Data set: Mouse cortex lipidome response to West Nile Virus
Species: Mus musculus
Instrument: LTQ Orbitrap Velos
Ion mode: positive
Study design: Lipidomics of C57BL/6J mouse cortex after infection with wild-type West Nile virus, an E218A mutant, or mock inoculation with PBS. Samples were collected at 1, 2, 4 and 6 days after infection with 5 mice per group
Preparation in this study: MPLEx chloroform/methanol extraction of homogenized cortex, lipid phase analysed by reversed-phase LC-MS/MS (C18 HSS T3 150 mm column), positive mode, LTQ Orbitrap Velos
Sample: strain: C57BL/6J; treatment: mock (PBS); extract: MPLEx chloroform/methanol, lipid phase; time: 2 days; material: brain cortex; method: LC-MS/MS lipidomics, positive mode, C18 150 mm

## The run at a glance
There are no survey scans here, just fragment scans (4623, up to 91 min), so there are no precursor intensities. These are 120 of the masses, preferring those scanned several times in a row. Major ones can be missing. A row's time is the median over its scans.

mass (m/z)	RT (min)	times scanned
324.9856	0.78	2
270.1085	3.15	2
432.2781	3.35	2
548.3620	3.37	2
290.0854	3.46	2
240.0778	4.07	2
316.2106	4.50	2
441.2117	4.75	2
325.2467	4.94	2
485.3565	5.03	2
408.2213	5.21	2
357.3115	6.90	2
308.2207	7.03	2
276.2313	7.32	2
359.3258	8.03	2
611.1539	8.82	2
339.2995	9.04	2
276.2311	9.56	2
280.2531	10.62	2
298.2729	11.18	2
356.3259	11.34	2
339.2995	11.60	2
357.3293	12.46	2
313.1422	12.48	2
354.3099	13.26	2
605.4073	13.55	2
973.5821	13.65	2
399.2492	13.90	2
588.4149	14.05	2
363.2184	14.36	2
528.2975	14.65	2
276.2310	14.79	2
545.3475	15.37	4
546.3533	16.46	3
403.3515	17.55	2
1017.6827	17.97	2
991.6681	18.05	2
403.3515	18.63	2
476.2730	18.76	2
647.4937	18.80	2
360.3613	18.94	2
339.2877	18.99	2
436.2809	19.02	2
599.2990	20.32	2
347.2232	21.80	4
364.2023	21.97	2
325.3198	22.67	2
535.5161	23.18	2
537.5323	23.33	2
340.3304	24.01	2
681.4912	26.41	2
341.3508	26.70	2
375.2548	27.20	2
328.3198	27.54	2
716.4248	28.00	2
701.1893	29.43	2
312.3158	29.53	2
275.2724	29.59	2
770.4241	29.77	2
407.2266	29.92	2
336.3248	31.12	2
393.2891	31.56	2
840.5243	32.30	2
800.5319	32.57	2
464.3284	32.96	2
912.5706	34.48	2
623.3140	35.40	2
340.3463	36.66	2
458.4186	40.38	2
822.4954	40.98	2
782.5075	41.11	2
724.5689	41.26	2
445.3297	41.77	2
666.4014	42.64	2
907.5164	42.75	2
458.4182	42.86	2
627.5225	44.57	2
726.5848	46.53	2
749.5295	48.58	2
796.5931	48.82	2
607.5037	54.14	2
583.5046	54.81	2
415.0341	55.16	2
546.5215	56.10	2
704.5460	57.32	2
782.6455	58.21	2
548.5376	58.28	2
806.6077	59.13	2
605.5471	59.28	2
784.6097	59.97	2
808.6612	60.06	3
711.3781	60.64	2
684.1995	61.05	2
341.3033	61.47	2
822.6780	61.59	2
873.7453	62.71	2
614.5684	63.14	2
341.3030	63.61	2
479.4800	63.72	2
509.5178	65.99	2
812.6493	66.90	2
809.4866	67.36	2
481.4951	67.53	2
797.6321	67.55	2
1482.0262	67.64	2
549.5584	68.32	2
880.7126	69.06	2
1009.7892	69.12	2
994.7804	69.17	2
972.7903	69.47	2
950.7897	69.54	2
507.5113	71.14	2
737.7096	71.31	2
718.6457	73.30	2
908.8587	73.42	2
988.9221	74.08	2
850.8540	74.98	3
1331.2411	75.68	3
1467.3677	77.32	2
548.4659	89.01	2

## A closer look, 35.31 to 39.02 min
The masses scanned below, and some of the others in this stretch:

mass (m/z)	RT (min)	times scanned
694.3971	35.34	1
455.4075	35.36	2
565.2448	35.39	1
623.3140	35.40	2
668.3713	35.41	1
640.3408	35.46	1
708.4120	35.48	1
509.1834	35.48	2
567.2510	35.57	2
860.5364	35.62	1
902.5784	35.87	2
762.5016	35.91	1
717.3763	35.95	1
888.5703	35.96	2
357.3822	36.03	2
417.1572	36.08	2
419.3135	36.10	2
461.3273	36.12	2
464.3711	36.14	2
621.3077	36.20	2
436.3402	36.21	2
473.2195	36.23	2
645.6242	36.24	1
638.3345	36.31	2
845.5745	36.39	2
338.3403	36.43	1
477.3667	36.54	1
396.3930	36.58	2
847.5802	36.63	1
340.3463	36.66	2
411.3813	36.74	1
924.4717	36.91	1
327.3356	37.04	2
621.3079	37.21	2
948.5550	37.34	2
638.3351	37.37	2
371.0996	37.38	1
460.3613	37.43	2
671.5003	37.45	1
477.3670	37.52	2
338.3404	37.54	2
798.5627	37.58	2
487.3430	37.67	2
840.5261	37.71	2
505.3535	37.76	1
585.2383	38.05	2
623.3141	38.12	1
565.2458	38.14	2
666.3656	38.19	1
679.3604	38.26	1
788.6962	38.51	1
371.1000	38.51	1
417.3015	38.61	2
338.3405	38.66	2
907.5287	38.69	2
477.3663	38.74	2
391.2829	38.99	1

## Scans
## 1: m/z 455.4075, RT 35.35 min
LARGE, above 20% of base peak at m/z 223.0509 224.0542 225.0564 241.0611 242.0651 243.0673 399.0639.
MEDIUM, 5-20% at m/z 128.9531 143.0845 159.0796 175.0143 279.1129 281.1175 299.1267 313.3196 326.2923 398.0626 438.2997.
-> By mass alone: 143.0845 C11H11+.

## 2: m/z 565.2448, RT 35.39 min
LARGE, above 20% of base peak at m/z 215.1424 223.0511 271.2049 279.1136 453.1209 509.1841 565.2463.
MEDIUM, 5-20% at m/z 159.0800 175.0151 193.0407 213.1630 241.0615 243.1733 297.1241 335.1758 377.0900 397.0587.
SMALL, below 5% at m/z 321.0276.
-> Best ion formula, uncertain: C29H43O7P2+.
Assigned peaks:
159.0800 C11H11O+
175.0151 C6H8O4P+
213.1630 C16H21+
215.1424 C15H19O+
223.0511 C11H12O3P+
241.0615 C11H14O4P+
243.1733 C17H23O+
271.2049 C19H27O+
279.1136 C15H20O3P+
297.1241 C15H22O4P+
335.1758 C19H28O3P+
377.0900 C15H23O7P2+
397.0587 C17H19O7P2+
453.1209 C21H27O7P2+
509.1841 C25H35O7P2+ loss of C4H8
565.2463 C29H43O7P2+ (precursor)

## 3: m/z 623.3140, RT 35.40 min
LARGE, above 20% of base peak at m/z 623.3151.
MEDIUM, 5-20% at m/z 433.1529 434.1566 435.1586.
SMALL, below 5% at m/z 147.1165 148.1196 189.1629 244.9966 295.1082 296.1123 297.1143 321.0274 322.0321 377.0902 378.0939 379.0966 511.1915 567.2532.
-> Best ion formula, uncertain: C33H51O7P2+. What was isolated is the M+2 isotope of that ion.

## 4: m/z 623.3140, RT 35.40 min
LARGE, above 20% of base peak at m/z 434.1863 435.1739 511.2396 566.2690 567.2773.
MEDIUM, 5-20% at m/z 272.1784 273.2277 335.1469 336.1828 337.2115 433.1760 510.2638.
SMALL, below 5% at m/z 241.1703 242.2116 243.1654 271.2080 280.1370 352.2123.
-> Best ion formula, uncertain: C33H51O7P2+. What was isolated is the M+2 isotope of that ion.

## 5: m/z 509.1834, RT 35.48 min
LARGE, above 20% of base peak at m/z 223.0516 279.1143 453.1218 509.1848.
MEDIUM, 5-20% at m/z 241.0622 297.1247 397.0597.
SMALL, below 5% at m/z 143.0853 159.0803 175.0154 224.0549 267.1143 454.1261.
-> Reads as metal adduct ion.

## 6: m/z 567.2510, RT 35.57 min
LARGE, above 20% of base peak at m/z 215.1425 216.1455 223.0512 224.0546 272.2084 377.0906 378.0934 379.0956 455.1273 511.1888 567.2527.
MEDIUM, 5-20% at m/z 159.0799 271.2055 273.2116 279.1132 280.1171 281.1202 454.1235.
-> Precursor loses C4H8 to 511.1888.

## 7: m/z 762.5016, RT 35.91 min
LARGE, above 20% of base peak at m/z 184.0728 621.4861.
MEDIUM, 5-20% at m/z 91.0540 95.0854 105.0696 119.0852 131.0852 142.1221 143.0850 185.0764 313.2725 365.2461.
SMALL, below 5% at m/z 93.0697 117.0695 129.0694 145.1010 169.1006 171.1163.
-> Composition C43H73NO8P+; not identified further. Likely class: Glycerophospholipids.
Assigned peaks:
91.0540 C7H7+
93.0697 C7H9+
95.0854 C7H11+
105.0696 C8H9+
117.0695 C9H9+
119.0852 C9H11+
131.0852 C10H11+
142.1221 C8H16NO+
143.0850 C11H11+
145.1010 C11H13+
169.1006 C13H13+
171.1163 C13H15+
184.0728 C5H15NO4P+
313.2725 C19H37O3+
365.2461 C25H33O2+
621.4861 C41H65O4+

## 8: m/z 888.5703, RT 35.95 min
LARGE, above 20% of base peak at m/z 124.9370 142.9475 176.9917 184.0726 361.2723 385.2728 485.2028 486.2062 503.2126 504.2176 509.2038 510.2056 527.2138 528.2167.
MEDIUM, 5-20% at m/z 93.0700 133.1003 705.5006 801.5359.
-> By mass alone: 133.1003 C10H13+, 93.0700 C7H9+.

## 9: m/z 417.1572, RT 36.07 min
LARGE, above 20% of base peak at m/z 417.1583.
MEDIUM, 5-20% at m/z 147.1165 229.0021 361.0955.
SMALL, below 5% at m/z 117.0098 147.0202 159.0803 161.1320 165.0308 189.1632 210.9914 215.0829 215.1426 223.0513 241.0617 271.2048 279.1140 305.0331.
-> Ion C19H31O6P2+, likely [M+H]+ of C19H30O6P2; structure open.
Chance of each structure for C19H30O6P2 [M+H]+:
CC(C)(C)c1ccc(OP2OCC3(COP(O)OC3)CO2)c(C(C)(C)C)c1: 50%
none of these: 50%
Assigned peaks:
147.0202 C5H8O3P+
147.1165 C11H15+
159.0803 C11H11O+
161.1320 C12H17+
189.1632 C14H21+
210.9914 C5H9O5P2+
215.0829 C10H16O3P+
215.1426 C15H19O+
223.0513 C11H12O3P+
229.0021 C5H11O6P2+
279.1140 C15H20O3P+
305.0331 C11H15O6P2+
361.0955 C15H23O6P2+ loss of C4H8
417.1583 C19H31O6P2+ (precursor)

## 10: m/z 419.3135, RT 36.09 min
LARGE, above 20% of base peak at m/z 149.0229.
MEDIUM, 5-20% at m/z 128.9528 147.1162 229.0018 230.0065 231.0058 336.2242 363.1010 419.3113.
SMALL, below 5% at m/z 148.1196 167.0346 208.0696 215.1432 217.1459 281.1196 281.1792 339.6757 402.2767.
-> Tentatively Diisononyl phthalate, CC(C)CCCCCCOC(=O)c1ccccc1C(=O)OCCCCCCC(C)C or a related isomer (C26H42O4, [M+H]+).
Chance of each structure for C26H42O4 [M+H]+:
Diisononyl phthalate, CC(C)CCCCCCOC(=O)c1ccccc1C(=O)OCCCCCCC(C)C: 38%
Octyl decyl phthalate, CCCCCCCCCCOC(=O)c1ccccc1C(=O)OCCCCCCCC: 6%
2-(2,15-dimethylhexadecan-8-yloxycarbonyl)benzoic acid, CC(C)CCCCCCC(CCCCCC(C)C)OC(=O)c1ccccc1C(=O)O: 3%
2-(16-methylheptadecoxycarbonyl)benzoic acid, CC(C)CCCCCCCCCCCCCCCOC(=O)c1ccccc1C(=O)O: 3%
none of these: 50%
Assigned peaks:
147.1162 C11H15+
149.0229 C8H5O3+
419.3113 C26H43O4+ (precursor)

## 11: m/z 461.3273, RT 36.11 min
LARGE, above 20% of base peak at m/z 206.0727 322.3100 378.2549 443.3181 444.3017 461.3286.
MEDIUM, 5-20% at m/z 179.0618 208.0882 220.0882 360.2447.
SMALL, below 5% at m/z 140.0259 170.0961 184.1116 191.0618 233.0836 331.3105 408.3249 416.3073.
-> Precursor loses NH3 to 444.3017, H2O to 443.3181. Tentative formulas, best first: C28H46ClN2O+, score 0.58. Top candidate: [M+H]+ of C28H45ClN2O. Assuming C28H46ClN2O+: fragment formulas: 444.3017 C28H43ClNO+, 443.3181 C28H44ClN2+, 416.3073 C27H43ClN+, 378.2549 C23H37ClNO+, 360.2447 C23H35ClN+, 322.3100 C21H40NO+, 233.0836 C13H14ClN2+, 220.0882 C13H15ClN+, 208.0882 C12H15ClN+, 206.0727 C12H13ClN+, 191.0618 C12H12Cl+, 184.1116 C13H14N+, 179.0618 C11H12Cl+, 170.0961 C12H12N+.

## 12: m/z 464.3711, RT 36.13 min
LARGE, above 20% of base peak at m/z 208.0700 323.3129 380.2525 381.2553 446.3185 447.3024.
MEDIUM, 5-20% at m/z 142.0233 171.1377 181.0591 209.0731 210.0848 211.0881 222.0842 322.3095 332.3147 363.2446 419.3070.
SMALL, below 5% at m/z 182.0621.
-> Composition C28H50NO4+; not identified further. This scan alone may not settle the call. Much of the strong signal is not assigned to this ion.

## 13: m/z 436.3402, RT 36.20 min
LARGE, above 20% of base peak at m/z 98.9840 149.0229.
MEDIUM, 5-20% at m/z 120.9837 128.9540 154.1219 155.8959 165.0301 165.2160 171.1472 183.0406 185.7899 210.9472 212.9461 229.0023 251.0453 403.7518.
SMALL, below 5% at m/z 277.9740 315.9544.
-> Best ion formula, uncertain: C26H46NO4+. This scan alone may not settle the call. Much of the strong signal is not assigned to this ion.

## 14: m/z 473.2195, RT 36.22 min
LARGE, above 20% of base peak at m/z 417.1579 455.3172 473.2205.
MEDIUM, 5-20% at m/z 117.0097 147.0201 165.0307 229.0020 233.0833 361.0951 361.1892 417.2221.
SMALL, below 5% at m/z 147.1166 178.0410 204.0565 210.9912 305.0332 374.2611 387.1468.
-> Precursor loses C4H8 to 417.1579. By mass alone: 147.1166 C11H15+.

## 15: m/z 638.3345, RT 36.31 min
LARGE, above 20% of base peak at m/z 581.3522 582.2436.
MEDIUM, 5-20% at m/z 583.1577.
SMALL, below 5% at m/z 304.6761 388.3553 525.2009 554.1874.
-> Best ion formula, uncertain: C33H54NO7P2+. This ion alone may not settle the call. Much of the strong signal is not assigned to this ion.

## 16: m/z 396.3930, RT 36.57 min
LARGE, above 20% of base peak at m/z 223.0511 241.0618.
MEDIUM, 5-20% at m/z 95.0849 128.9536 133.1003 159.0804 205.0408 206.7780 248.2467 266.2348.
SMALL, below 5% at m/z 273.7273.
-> By mass alone: 133.1003 C10H13+, 95.0849 C7H11+.

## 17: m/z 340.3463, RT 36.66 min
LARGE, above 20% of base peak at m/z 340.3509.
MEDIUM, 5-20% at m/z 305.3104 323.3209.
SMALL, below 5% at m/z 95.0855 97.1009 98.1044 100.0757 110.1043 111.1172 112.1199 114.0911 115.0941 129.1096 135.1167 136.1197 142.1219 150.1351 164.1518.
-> Precursor loses NH3 to 323.3209, H2O + NH3 to 305.3104. By mass alone: 135.1167 C10H15+, 114.0911 C6H12NO+, 111.1172 C8H15+, 100.0757 C5H10NO+, 97.1009 C7H13+, 95.0855 C7H11+.

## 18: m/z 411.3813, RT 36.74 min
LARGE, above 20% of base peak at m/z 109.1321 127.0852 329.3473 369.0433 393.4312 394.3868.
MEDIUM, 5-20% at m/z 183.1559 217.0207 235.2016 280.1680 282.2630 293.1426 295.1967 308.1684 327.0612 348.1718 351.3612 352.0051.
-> Best ion formula, uncertain: C26H51O3+. This scan alone may not settle the call. Much of the strong signal is not assigned to this ion.

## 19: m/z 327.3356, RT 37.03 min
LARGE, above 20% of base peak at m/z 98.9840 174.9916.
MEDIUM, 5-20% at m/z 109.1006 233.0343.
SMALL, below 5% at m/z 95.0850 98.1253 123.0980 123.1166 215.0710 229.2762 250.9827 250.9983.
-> Best ion formula, uncertain: C20H43N2O+. The call may need more than this one scan.

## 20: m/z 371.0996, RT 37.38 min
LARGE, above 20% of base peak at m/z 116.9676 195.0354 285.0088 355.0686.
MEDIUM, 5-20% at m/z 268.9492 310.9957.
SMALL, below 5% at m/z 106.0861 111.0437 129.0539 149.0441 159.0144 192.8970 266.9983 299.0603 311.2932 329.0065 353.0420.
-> Reads as siloxane background ion.

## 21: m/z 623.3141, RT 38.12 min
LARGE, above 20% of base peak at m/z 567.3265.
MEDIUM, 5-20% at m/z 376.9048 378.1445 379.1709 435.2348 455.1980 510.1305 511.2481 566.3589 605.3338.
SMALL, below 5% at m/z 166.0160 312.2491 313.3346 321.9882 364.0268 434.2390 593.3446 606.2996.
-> Best ion formula, uncertain: C33H51O7P2+. What was isolated is the M+2 isotope of that ion.

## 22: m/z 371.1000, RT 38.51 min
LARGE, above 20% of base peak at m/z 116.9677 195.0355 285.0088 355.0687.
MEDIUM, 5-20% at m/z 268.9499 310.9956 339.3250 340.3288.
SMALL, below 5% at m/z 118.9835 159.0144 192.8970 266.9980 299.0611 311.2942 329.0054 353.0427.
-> Reads as siloxane background ion. This scan alone may not settle the call.

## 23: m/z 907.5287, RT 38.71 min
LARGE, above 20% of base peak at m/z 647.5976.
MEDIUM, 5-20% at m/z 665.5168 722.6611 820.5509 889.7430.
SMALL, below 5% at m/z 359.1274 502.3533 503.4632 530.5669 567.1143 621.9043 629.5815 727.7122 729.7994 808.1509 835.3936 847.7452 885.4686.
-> Best ion formula, uncertain: C49H80O13P+. This scan alone may not settle the call. Much of the strong signal is not assigned to this ion.

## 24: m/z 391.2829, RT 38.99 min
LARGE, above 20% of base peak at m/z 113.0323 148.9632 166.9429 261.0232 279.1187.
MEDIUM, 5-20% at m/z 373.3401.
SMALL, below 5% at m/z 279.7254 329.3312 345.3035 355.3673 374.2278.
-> Best ion formula, uncertain: C24H39O4+. This scan alone may not settle the call. Much of the strong signal is not assigned to this ion.

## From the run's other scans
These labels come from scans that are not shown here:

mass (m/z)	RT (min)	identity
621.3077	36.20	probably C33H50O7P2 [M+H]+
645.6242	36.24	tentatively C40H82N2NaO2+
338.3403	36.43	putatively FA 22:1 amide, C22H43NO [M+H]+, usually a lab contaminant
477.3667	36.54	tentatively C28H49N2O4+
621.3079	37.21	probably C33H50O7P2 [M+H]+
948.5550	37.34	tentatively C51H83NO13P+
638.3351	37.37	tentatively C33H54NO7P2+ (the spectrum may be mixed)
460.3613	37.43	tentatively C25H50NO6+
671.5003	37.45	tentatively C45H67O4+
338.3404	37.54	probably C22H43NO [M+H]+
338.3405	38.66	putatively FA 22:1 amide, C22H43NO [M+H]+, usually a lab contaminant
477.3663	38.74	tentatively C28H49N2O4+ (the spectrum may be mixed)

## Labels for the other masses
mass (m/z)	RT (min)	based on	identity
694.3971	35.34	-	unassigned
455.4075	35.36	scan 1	unassigned
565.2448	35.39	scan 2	tentatively C29H43O7P2+
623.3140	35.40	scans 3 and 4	perhaps an isotope peak of C33H51O7P2+
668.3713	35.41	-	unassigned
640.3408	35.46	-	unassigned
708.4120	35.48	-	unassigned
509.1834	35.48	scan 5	probably a metal adduct ion
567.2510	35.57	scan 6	unassigned
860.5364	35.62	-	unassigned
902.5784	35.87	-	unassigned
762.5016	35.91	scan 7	C43H73NO8P+
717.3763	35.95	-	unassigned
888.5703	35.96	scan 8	unassigned
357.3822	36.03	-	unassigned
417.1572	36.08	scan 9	probably C19H30O6P2 [M+H]+
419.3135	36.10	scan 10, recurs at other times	tentatively Diisononyl phthalate or an isomer, C26H42O4 [M+H]+, usually a lab contaminant (perhaps background, or a peak's tail)
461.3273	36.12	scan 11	unassigned
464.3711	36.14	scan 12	probably C28H50NO4+ (the spectrum may be mixed)
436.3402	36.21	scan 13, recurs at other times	tentatively C26H46NO4+ (the spectrum may be mixed) (perhaps background, or a peak's tail)
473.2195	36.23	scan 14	unassigned
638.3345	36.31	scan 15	tentatively C33H54NO7P2+ (the spectrum may be mixed)
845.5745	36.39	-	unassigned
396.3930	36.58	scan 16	unassigned
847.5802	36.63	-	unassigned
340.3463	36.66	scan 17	unassigned
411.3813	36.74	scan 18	tentatively C26H51O3+ (the spectrum may be mixed)
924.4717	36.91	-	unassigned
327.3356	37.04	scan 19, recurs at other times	tentatively C20H43N2O+ (perhaps background, or a peak's tail)
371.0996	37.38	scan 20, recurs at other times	probably a siloxane background ion (perhaps background, or a peak's tail)
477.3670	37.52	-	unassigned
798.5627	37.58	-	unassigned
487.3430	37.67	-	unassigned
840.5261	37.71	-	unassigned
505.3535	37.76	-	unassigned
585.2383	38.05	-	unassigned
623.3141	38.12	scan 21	perhaps an isotope peak of C33H51O7P2+
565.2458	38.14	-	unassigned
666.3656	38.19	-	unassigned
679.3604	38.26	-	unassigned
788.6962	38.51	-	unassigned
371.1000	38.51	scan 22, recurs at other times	probably a siloxane background ion (perhaps background, or a peak's tail)
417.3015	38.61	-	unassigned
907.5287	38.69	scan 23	tentatively C49H80O13P+ (the spectrum may be mixed)
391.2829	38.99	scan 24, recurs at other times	tentatively C24H39O4+ (the spectrum may be mixed) (perhaps background, or a peak's tail)